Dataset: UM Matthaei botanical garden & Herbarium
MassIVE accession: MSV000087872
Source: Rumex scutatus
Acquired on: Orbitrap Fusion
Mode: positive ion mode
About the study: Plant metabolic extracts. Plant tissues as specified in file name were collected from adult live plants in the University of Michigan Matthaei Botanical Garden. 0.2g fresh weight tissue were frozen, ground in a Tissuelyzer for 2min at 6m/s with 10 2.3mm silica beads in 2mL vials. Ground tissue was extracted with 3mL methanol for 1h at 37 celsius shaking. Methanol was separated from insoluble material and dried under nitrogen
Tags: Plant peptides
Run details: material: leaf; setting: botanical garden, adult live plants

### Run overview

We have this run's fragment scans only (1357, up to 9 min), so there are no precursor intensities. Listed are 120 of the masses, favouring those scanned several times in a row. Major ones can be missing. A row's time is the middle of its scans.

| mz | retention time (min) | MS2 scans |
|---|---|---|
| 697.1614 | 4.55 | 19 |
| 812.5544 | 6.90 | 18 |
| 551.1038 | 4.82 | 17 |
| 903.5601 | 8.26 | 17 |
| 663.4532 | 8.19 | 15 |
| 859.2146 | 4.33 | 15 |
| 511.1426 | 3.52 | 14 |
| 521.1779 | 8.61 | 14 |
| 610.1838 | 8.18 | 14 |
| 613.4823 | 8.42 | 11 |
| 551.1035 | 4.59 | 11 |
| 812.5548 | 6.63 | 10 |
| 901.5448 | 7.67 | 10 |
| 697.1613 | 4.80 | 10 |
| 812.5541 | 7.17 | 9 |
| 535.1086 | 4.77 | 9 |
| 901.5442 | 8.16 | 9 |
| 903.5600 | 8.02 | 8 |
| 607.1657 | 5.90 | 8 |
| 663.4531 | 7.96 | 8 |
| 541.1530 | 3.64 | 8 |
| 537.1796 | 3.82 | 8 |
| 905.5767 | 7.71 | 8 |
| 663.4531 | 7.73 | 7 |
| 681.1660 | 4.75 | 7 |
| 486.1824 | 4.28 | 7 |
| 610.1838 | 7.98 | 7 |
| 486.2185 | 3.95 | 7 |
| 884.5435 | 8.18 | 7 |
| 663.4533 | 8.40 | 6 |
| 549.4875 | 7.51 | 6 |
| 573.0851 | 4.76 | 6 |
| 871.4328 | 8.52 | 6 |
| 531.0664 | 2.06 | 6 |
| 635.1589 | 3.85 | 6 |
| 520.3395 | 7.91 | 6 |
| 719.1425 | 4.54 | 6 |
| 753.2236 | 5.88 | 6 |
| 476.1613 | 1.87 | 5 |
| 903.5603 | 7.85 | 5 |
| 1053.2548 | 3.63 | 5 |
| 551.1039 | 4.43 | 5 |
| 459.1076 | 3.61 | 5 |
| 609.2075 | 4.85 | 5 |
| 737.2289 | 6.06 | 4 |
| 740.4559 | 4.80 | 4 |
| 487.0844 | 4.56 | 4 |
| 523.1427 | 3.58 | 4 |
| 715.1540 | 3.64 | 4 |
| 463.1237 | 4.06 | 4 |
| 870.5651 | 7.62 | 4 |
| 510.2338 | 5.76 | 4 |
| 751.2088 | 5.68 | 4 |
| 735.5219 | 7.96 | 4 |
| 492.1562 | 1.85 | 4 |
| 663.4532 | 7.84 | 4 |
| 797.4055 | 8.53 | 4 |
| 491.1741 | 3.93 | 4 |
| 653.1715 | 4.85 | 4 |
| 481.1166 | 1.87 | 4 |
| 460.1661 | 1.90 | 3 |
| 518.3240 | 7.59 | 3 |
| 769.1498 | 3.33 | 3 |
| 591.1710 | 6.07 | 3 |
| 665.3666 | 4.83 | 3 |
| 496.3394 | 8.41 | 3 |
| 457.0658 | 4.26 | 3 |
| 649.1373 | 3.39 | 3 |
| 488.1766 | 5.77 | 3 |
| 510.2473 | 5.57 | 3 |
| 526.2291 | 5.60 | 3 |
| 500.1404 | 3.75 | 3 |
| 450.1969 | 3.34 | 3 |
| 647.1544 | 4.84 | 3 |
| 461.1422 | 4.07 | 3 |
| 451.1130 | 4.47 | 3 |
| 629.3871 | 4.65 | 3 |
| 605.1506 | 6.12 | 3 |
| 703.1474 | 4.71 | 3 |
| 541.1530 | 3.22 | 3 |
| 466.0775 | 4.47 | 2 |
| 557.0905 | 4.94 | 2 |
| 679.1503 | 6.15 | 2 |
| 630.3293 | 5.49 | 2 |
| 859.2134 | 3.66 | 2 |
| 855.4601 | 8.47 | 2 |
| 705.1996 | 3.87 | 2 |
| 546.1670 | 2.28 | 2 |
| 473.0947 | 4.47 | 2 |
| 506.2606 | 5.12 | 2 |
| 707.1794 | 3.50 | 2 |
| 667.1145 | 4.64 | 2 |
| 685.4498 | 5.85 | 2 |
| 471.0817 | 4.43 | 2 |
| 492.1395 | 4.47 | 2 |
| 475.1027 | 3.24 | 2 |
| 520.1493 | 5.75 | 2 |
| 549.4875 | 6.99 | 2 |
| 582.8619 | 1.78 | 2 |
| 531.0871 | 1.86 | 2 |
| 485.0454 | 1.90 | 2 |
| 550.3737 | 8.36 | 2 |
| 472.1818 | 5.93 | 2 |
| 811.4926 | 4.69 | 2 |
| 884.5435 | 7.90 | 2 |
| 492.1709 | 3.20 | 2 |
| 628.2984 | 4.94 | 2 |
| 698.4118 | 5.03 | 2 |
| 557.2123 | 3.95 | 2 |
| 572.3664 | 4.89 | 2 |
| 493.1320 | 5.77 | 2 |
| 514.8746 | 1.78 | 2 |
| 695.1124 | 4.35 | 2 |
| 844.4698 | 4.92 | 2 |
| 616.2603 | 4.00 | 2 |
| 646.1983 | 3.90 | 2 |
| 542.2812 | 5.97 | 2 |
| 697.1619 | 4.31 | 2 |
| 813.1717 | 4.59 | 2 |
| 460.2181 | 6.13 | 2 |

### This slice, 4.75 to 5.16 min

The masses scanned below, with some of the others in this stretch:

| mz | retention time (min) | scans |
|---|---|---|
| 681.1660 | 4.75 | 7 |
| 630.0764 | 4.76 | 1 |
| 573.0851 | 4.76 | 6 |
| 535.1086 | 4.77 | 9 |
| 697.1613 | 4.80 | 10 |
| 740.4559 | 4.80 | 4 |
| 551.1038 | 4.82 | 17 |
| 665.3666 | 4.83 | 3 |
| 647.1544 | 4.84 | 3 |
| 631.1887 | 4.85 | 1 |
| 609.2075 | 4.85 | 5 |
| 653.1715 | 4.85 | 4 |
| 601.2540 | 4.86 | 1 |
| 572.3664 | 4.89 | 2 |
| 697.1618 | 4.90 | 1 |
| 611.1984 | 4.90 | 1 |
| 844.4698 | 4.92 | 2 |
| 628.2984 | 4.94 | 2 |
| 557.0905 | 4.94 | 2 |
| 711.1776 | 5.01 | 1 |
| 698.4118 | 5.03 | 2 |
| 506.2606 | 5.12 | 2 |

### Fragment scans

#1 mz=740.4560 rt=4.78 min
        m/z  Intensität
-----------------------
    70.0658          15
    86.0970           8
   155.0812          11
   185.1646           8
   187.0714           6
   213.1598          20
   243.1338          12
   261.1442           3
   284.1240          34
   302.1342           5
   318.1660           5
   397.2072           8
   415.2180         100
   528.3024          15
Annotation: Fragments with one fitting formula: 86.0970 C5H12N+, 70.0658 C4H8N+. Commonly read as 70.0658 (proline immonium), though other structures fit.

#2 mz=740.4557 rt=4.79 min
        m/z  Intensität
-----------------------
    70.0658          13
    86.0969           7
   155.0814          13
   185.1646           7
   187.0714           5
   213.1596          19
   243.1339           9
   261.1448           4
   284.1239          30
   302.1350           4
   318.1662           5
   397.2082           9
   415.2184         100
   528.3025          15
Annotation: Fragments with one fitting formula: 86.0969 C5H12N+, 70.0658 C4H8N+.

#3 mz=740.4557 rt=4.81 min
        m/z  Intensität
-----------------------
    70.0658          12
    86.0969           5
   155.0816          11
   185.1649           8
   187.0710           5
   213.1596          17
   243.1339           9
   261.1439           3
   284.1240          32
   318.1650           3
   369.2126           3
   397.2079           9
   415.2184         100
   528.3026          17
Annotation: Fragments with one fitting formula: 155.0816 C7H11N2O2+, 86.0969 C5H12N+, 70.0658 C4H8N+.

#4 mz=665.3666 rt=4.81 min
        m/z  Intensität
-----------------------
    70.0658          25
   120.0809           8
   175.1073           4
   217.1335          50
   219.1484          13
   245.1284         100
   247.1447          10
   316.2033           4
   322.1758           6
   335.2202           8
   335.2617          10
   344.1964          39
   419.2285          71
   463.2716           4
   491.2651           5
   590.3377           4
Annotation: Ion formula probably C35H49N6O7+.
Fragment ions:
  491.2651: C28H35N4O4+
  419.2285: C21H31N4O5+
  344.1964: C19H26N3O3+
  322.1758: C16H24N3O4+
  247.1447: C14H19N2O2+
  245.1284: C14H17N2O2+
  217.1335: C13H17N2O+
  175.1073: C7H15N2O3+
  120.0809: C8H10N+
  70.0658: C4H8N+

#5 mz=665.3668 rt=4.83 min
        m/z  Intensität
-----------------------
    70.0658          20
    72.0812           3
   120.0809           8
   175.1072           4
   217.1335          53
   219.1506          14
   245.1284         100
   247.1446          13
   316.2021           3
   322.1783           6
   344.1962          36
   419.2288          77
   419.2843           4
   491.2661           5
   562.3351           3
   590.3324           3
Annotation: Ion formula probably C35H49N6O7+.
Fragment ions:
  491.2661: C28H35N4O4+
  419.2288: C21H31N4O5+
  344.1962: C19H26N3O3+
  247.1446: C14H19N2O2+
  245.1284: C14H17N2O2+
  217.1335: C13H17N2O+
  120.0809: C8H10N+
  70.0658: C4H8N+

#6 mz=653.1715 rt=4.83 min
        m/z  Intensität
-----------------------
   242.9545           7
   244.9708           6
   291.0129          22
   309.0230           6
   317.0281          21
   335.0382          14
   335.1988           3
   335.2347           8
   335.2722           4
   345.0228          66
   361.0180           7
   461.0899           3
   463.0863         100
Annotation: Tentatively CC(=O)OC1C(Oc2c(-c3ccc(O)c(O)c3)oc3cc(O)cc(O)c3c2=O)OC(COC2OC(C)C(O)C(O)C2O)C(O)C1O or a related isomer (C29H32O17, [M+H]+). Likely class: Flavonoids. This scan alone may not settle the call.
Fragment ions:
  463.0863: C21H19O12+
  361.0180: C16H9O10+
  345.0228: C16H9O9+
  317.0281: C15H9O8+
  309.0230: C13H9O9+
  291.0129: C13H7O8+
Possible structures for C29H32O17 [M+H]+ (probability):
  CC(=O)OC1C(Oc2c(-c3ccc(O)c(O)c3)oc3cc(O)cc(O)c3c2=O)OC(COC2OC(C)C(O)C(O)C2O)C(O)C1O 17%
  CC(=O)OCC1OC(OC2C(C)OC(Oc3c(-c4ccc(O)c(O)c4)oc4cc(O)cc(O)c4c3=O)C(O)C2O)C(O)C(O)C1O 3%
  none of these 80%

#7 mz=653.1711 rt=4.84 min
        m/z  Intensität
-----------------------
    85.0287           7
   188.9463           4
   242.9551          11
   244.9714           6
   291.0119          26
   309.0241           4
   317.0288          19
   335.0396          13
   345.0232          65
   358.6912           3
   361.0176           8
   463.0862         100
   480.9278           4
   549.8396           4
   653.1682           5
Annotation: Tentatively CC(=O)OC1C(Oc2c(-c3ccc(O)c(O)c3)oc3cc(O)cc(O)c3c2=O)OC(COC2OC(C)C(O)C(O)C2O)C(O)C1O or a related isomer (C29H32O17, [M+H]+). Likely class: Flavonoids. This scan alone may not settle the call.
Fragment ions:
  653.1682: precursor
  463.0862: C21H19O12+
  361.0176: C16H9O10+
  345.0232: C16H9O9+
  335.0396: C15H11O9+
  317.0288: C15H9O8+
  309.0241: C13H9O9+
  85.0287: C4H5O2+
Possible structures for C29H32O17 [M+H]+ (probability):
  CC(=O)OC1C(Oc2c(-c3ccc(O)c(O)c3)oc3cc(O)cc(O)c3c2=O)OC(COC2OC(C)C(O)C(O)C2O)C(O)C1O 17%
  CC(=O)OCC1OC(OC2C(C)OC(Oc3c(-c4ccc(O)c(O)c4)oc4cc(O)cc(O)c4c3=O)C(O)C2O)C(O)C(O)C1O 3%
  none of these 80%

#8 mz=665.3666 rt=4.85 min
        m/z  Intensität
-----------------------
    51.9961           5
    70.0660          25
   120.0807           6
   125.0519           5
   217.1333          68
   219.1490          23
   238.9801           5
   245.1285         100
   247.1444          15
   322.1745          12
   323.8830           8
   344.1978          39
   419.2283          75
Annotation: Ion formula probably C35H49N6O7+.
Fragment ions:
  419.2283: C21H31N4O5+
  344.1978: C19H26N3O3+
  247.1444: C14H19N2O2+
  245.1285: C14H17N2O2+
  219.1490: C13H19N2O+
  217.1333: C13H17N2O+
  120.0807: C8H10N+
  70.0660: C4H8N+

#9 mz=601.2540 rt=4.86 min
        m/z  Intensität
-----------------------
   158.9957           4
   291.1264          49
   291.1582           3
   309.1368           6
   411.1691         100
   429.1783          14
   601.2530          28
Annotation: Formula candidates: C34H37N2O8+ 0.61. The first would be C34H36N2O8 as [M+H]+.

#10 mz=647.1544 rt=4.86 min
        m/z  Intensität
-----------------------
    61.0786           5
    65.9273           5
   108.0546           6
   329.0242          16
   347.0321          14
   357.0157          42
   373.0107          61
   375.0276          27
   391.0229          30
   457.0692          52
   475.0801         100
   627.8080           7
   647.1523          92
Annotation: Formula candidates: C35H28NaO11+ 0.12.

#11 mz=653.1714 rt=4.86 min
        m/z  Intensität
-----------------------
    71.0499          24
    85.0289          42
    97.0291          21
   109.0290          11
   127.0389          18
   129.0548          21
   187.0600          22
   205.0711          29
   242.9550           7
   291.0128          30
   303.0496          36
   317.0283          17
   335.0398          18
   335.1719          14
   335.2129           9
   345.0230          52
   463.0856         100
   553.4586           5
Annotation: Tentatively CC(=O)OC1C(Oc2c(-c3ccc(O)c(O)c3)oc3cc(O)cc(O)c3c2=O)OC(COC2OC(C)C(O)C(O)C2O)C(O)C1O or a related isomer (C29H32O17, [M+H]+). Likely class: Flavonoids.
Fragment ions:
  463.0856: C21H19O12+
  345.0230: C16H9O9+
  335.0398: C15H11O9+
  317.0283: C15H9O8+
  303.0496: C15H11O7+
  291.0128: C13H7O8+
  205.0711: C8H13O6+
  187.0600: C8H11O5+
  129.0548: C6H9O3+
  127.0389: C6H7O3+
  109.0290: C6H5O2+
  97.0291: C5H5O2+
  85.0289: C4H5O2+
  71.0499: C4H7O+
Possible structures for C29H32O17 [M+H]+ (probability):
  CC(=O)OC1C(Oc2c(-c3ccc(O)c(O)c3)oc3cc(O)cc(O)c3c2=O)OC(COC2OC(C)C(O)C(O)C2O)C(O)C1O 19%
  CC(=O)OCC1OC(OC2C(C)OC(Oc3c(-c4ccc(O)c(O)c4)oc4cc(O)cc(O)c4c3=O)C(O)C2O)C(O)C(O)C1O 3%
  none of these 78%

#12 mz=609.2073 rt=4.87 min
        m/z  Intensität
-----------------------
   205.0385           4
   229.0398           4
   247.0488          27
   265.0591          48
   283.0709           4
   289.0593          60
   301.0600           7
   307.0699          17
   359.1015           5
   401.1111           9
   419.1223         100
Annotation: Formula candidates: C31H33N2O11+ 0.11.

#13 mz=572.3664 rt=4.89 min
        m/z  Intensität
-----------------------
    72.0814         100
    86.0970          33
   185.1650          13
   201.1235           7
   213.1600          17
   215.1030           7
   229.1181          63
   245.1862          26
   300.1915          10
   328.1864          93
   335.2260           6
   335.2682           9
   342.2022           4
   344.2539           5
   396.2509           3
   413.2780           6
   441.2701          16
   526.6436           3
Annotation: Tentatively CCC(C)C(N)C(=O)NC(C(=O)NC(CC(=O)O)C(=O)NC(C(=O)NC(C(=O)O)C(C)CC)C(C)CC)C(C)C or a related isomer (C27H49N5O8, [M+H]+). Likely class: Carboxylic acids and derivatives.
Fragment ions:
  441.2701: C21H37N4O6+
  344.2539: C17H34N3O4+
  342.2022: C16H28N3O5+
  328.1864: C15H26N3O5+
  300.1915: C14H26N3O4+
  245.1862: C12H25N2O3+
  229.1181: C10H17N2O4+
  215.1030: C9H15N2O4+
  213.1600: C11H21N2O2+
  201.1235: C9H17N2O3+
  185.1650: C10H21N2O+
  86.0970: C5H12N+
  72.0814: C4H10N+

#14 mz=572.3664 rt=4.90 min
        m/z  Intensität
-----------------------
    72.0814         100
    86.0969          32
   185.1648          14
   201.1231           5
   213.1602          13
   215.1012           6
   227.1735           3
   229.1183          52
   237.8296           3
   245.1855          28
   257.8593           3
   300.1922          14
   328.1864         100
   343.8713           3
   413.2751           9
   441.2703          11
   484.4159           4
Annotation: Tentatively CCC(C)C(N)C(=O)NC(C(=O)NC(CC(=O)O)C(=O)NC(C(=O)NC(C(=O)O)C(C)CC)C(C)CC)C(C)C or a related isomer (C27H49N5O8, [M+H]+). Likely class: Carboxylic acids and derivatives.
Fragment ions:
  441.2703: C21H37N4O6+
  413.2751: C20H37N4O5+
  328.1864: C15H26N3O5+
  300.1922: C14H26N3O4+
  245.1855: C12H25N2O3+
  229.1183: C10H17N2O4+
  213.1602: C11H21N2O2+
  201.1231: C9H17N2O3+
  185.1648: C10H21N2O+
  86.0969: C5H12N+
  72.0814: C4H10N+

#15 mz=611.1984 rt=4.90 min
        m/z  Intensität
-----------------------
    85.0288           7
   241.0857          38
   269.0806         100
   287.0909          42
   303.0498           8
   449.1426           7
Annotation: Composition C28H35O15+; not identified further.
Fragment ions:
  449.1426: C22H25O10+
  303.0498: C15H11O7+
  287.0909: C16H15O5+
  269.0806: C16H13O4+
  241.0857: C15H13O3+
  85.0288: C4H5O2+

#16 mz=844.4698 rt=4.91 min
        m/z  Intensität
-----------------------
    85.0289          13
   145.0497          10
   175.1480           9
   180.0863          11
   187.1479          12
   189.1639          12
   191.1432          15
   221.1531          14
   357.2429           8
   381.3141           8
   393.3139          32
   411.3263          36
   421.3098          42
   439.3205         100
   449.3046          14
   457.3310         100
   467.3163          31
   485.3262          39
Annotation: [M+NH4]+ of C42H66O16; probably 3-Glu-28-Glu Medicagenic acid (NMR), CC1(C)CCC2(C(=O)OC3OC(CO)C(O)C(O)C3O)CCC3(C)C(=CCC4C5(C)CC(O)C(OC6OC(CO)C(O)C(O)C6O)C(C)(C(=O)O)C5CCC43C)C2C1 or a near isomer.
Fragment ions:
  485.3262: C30H45O5+
  467.3163: C30H43O4+
  457.3310: C29H45O4+
  449.3046: C30H41O3+
  439.3205: C29H43O3+
  421.3098: C29H41O2+
  411.3263: C28H43O2+
  393.3139: C28H41O+
  381.3141: C27H41O+
  357.2429: C23H33O3+
  221.1531: C14H21O2+
  191.1432: C13H19O+
  189.1639: C14H21+
  187.1479: C14H19+
  180.0863: C6H14NO5+
  175.1480: C13H19+
  145.0497: C6H9O4+
  85.0289: C4H5O2+

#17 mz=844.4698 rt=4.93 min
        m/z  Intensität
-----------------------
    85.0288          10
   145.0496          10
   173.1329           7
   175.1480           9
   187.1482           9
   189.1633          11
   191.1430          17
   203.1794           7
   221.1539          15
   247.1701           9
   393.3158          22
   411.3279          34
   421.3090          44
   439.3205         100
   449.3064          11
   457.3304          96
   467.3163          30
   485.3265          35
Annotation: [M+NH4]+ of C42H66O16; probably 3-Glu-28-Glu Medicagenic acid (NMR), CC1(C)CCC2(C(=O)OC3OC(CO)C(O)C(O)C3O)CCC3(C)C(=CCC4C5(C)CC(O)C(OC6OC(CO)C(O)C(O)C6O)C(C)(C(=O)O)C5CCC43C)C2C1 or a near isomer.
Fragment ions:
  485.3265: C30H45O5+
  467.3163: C30H43O4+
  457.3304: C29H45O4+
  449.3064: C30H41O3+
  439.3205: C29H43O3+
  421.3090: C29H41O2+
  411.3279: C28H43O2+
  393.3158: C28H41O+
  247.1701: C16H23O2+
  221.1539: C14H21O2+
  203.1794: C15H23+
  191.1430: C13H19O+
  189.1633: C14H21+
  187.1482: C14H19+
  175.1480: C13H19+
  173.1329: C13H17+
  145.0496: C6H9O4+
  85.0288: C4H5O2+

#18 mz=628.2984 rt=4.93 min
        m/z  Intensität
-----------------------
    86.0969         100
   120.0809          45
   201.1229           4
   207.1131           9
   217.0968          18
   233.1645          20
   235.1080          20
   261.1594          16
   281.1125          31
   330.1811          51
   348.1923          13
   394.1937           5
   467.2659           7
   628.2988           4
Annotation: Ion C31H42N5O9+, likely [M+H]+ of C31H41N5O9; structure open.
Fragment ions:
  628.2988: precursor
  394.1937: C14H28N5O8+
  348.1923: C18H26N3O4+
  330.1811: C18H24N3O3+
  281.1125: C13H17N2O5+
  261.1594: C15H21N2O2+
  235.1080: C12H15N2O3+
  233.1645: C14H21N2O+
  217.0968: C12H13N2O2+
  207.1131: C11H15N2O2+
  120.0809: C8H10N+
  86.0969: C5H12N+
Possible structures for C31H41N5O9 [M+H]+ (probability):
  CC(C)CC(NC(=O)C(CO)NC(=O)C(N)Cc1ccccc1)C(=O)NC(Cc1ccccc1)C(=O)NC(CC(=O)O)C(=O)O (in silico) 13%
  none of these 87%

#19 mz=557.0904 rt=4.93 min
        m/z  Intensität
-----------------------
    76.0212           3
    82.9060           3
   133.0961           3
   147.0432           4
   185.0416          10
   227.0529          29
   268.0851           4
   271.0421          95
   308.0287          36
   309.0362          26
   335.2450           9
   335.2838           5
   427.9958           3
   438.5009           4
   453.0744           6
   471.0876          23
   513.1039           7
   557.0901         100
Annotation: Ion C24H22NaO14+, likely [M+Na]+ of C24H22O14; structure open. Likely class: Flavonoids.
Fragment ions:
  557.0901: precursor
  309.0362: C15H10NaO6+
  308.0287: C15H9NaO6+•
  271.0421: C9H12NaO8+
  227.0529: C8H12NaO6+
  185.0416: C6H10NaO5+
Possible structures for C24H22O14 [M+Na]+ (probability):
  UNII-Y21Y84KXUM, O=C(O)CC(=O)OCC1OC(Oc2c(-c3ccc(O)cc3)oc3cc(O)cc(O)c3c2=O)C(O)C(O)C1O 49%
  O=C(O)CC(=O)OC1C(O)C(CO)OC(Oc2c(-c3ccc(O)cc3)oc3cc(O)cc(O)c3c2=O)C1O 13%
  O=C(O)CC(=O)OC1C(CO)OC(Oc2c(-c3ccc(O)cc3)oc3cc(O)cc(O)c3c2=O)C(O)C1O 11%
  none of these 27%

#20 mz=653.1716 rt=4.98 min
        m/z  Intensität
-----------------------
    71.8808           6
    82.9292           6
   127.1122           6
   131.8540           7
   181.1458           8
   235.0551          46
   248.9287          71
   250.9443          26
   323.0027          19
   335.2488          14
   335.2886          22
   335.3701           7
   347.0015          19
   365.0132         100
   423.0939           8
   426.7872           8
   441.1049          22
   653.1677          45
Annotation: Ion C29H33O17+, likely [M+H]+ of C29H32O17; structure open. This scan alone may not settle the call.
Fragment ions:
  653.1677: precursor
  441.1049: C19H21O12+
  423.0939: C19H19O11+
  365.0132: C15H9O11+
  323.0027: C13H7O10+
  127.1122: C8H15O+
Possible structures for C29H32O17 [M+H]+ (probability):
  COc1cc(-c2oc3c(OC)c(O)cc(O)c3c(=O)c2OC2OC(COC(=O)CC(C)(O)CC(=O)O)C(O)C(O)C2O)ccc1O 26%
  COc1cc(-c2oc3cc(O)c(OC)c(O)c3c(=O)c2OC2OC(COC(=O)CC(C)(O)CC(=O)O)C(O)C(O)C2O)ccc1O (in silico) 7%
  none of these 67%

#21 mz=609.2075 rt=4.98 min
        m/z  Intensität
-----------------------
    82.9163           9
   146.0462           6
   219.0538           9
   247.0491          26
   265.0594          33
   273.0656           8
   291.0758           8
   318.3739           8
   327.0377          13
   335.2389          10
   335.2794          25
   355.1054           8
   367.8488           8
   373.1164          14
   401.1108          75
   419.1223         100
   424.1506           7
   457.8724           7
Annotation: Formula candidates: C31H33N2O11+ 0.09.

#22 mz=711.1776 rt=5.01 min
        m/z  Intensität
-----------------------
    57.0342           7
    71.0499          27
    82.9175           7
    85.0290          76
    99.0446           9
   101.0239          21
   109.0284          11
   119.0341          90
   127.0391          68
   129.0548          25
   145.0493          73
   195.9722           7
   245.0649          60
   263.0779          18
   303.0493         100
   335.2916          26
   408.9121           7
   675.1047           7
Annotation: Tentatively CC1OC(OCC2OC(Oc3c(-c4ccc(O)c(O)c4)oc4cc(O)cc(O)c4c3=O)C(O)C(O)C2O)C(O)C(O)C1OC(=O)CCC(=O)O or a related isomer (C31H34O19, [M+H]+). Likely class: Flavonoids.
Fragment ions:
  303.0493: C15H11O7+
  245.0649: C10H13O7+
  145.0493: C6H9O4+
  129.0548: C6H9O3+
  127.0391: C6H7O3+
  119.0341: C4H7O4+
  109.0284: C6H5O2+
  101.0239: C4H5O3+
  99.0446: C5H7O2+
  85.0290: C4H5O2+
  71.0499: C4H7O+
  57.0342: C3H5O+
Possible structures for C31H34O19 [M+H]+ (probability):
  CC1OC(OCC2OC(Oc3c(-c4ccc(O)c(O)c4)oc4cc(O)cc(O)c4c3=O)C(O)C(O)C2O)C(O)C(O)C1OC(=O)CCC(=O)O 8%
  CC(=O)OCC1OC(OCC2OC(Oc3c(-c4ccc(O)c(O)c4)oc4cc(O)cc(O)c4c3=O)C(O)C(O)C2O)C(OC(C)=O)C(O)C1O 5%
  COC(=O)CC(=O)OCC1OC(Oc2c(-c3ccc(O)c(O)c3)oc3cc(O)cc(O)c3c2=O)C(OC2OC(C)C(O)C(O)C2O)C(O)C1O (in silico) 3%
  none of these 84%

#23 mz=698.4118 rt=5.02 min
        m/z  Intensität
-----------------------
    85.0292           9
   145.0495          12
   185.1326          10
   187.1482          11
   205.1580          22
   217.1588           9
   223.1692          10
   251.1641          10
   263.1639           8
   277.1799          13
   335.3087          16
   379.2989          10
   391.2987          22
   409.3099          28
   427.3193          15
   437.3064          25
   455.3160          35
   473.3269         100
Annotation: Tentatively CC1(C)CCC2(C(=O)OC3OC(CO)C(O)C(O)C3O)CCC3(C)C(=CCC4C5(C)CC(O)C(O)C(C)(OC=O)C5CCC43C)C2C1O or a related isomer (C36H56O12, [M+NH4]+). Likely class: Prenol lipids.
Fragment ions:
  473.3269: C29H45O5+
  455.3160: C29H43O4+
  427.3193: C28H43O3+
  409.3099: C28H41O2+
  379.2989: C27H39O+
  277.1799: C17H25O3+
  263.1639: C16H23O3+
  251.1641: C15H23O3+
  223.1692: C14H23O2+
  217.1588: C15H21O+
  205.1580: C14H21O+
  187.1482: C14H19+
  185.1326: C14H17+
  145.0495: C6H9O4+
  85.0292: C4H5O2+

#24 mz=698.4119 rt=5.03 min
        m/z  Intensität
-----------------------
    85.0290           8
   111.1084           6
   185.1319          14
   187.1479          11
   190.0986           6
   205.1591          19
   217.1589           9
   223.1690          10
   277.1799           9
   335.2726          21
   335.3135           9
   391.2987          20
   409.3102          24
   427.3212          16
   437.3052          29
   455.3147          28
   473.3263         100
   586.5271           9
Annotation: Tentatively CC1(C)CCC2(C(=O)OC3OC(CO)C(O)C(O)C3O)CCC3(C)C(=CCC4C5(C)CC(O)C(O)C(C)(OC=O)C5CCC43C)C2C1O or a related isomer (C36H56O12, [M+NH4]+). Likely class: Prenol lipids.
Fragment ions:
  473.3263: C29H45O5+
  455.3147: C29H43O4+
  427.3212: C28H43O3+
  409.3102: C28H41O2+
  335.2726: C25H35+
  277.1799: C17H25O3+
  223.1690: C14H23O2+
  217.1589: C15H21O+
  205.1591: C14H21O+
  187.1479: C14H19+
  185.1319: C14H17+
  85.0290: C4H5O2+

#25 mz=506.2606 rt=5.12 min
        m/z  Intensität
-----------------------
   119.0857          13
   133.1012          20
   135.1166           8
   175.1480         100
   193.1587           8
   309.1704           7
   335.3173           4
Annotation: Ion formula probably C23H40NO11+. This scan alone may not settle the call.
Fragment ions:
  309.1704: C17H25O5+
  193.1587: C13H21O+
  175.1480: C13H19+
  135.1166: C10H15+
  133.1012: C10H13+
  119.0857: C9H11+

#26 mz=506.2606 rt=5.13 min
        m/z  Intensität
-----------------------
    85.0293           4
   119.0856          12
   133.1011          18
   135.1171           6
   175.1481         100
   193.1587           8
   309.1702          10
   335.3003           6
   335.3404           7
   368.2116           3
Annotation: Ion formula probably C23H40NO11+. This scan alone may not settle the call.
Fragment ions:
  309.1702: C17H25O5+
  193.1587: C13H21O+
  175.1481: C13H19+
  135.1171: C10H15+
  133.1011: C10H13+
  119.0856: C9H11+

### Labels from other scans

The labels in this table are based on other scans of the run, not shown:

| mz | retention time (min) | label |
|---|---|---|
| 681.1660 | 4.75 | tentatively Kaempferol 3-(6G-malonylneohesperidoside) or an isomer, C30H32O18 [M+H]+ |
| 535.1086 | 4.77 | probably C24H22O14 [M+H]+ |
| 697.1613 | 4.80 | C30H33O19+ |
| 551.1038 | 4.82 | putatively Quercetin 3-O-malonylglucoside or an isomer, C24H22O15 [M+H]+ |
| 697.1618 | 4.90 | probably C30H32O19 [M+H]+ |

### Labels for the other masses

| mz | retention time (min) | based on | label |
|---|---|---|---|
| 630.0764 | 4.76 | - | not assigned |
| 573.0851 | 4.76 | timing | probably [M+Na]+ of the molecule that gives 551.1038 (putatively Quercetin 3-O-malonylglucoside or an isomer) |
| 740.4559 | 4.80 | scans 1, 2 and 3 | not assigned |
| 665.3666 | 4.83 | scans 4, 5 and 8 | tentatively C35H49N6O7+ |
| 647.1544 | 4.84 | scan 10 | not assigned |
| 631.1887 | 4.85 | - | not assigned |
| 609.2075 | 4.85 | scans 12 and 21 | not assigned |
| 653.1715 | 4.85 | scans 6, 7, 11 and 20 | tentatively CC(=O)OC1C(Oc2c(-c3ccc(O)c(O)c3)oc3cc(O)cc(O)c3c2=O)OC(COC2OC(C)C(O)C(O)C2O)C(O)C1O or an isomer, C29H32O17 [M+H]+ |
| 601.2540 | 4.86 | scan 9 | not assigned |
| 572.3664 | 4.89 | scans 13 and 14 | tentatively CCC(C)C(N)C(=O)NC(C(=O)NC(CC(=O)O)C(=O)NC(C(=O)NC(C(=O)O)C(C)CC)C(C)CC)C(C)C or an isomer, C27H49N5O8 [M+H]+ |
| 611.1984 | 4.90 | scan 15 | C28H35O15+ |
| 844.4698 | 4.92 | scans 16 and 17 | likely 3-Glu-28-Glu Medicagenic acid (NMR) or an isomer, C42H66O16 [M+NH4]+ |
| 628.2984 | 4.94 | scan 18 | probably C31H41N5O9 [M+H]+ |
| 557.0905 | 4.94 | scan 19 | probably C24H22O14 [M+Na]+ |
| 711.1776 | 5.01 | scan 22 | tentatively CC1OC(OCC2OC(Oc3c(-c4ccc(O)c(O)c4)oc4cc(O)cc(O)c4c3=O)C(O)C(O)C2O)C(O)C(O)C1OC(=O)CCC(=O)O or an isomer, C31H34O19 [M+H]+ |
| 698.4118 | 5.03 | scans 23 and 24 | tentatively CC1(C)CCC2(C(=O)OC3OC(CO)C(O)C(O)C3O)CCC3(C)C(=CCC4C5(C)CC(O)C(O)C(C)(OC=O)C5CCC43C)C2C1O or an isomer, C36H56O12 [M+NH4]+ |
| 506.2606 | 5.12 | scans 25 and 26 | tentatively C23H40NO11+ |

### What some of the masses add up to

- At 4.82 min, 2 masses probably come from one molecule, putatively Quercetin 3-O-malonylglucoside or an isomer (C24H22O15): 551.1038 [M+H]+ and 573.0851 [M+Na]+.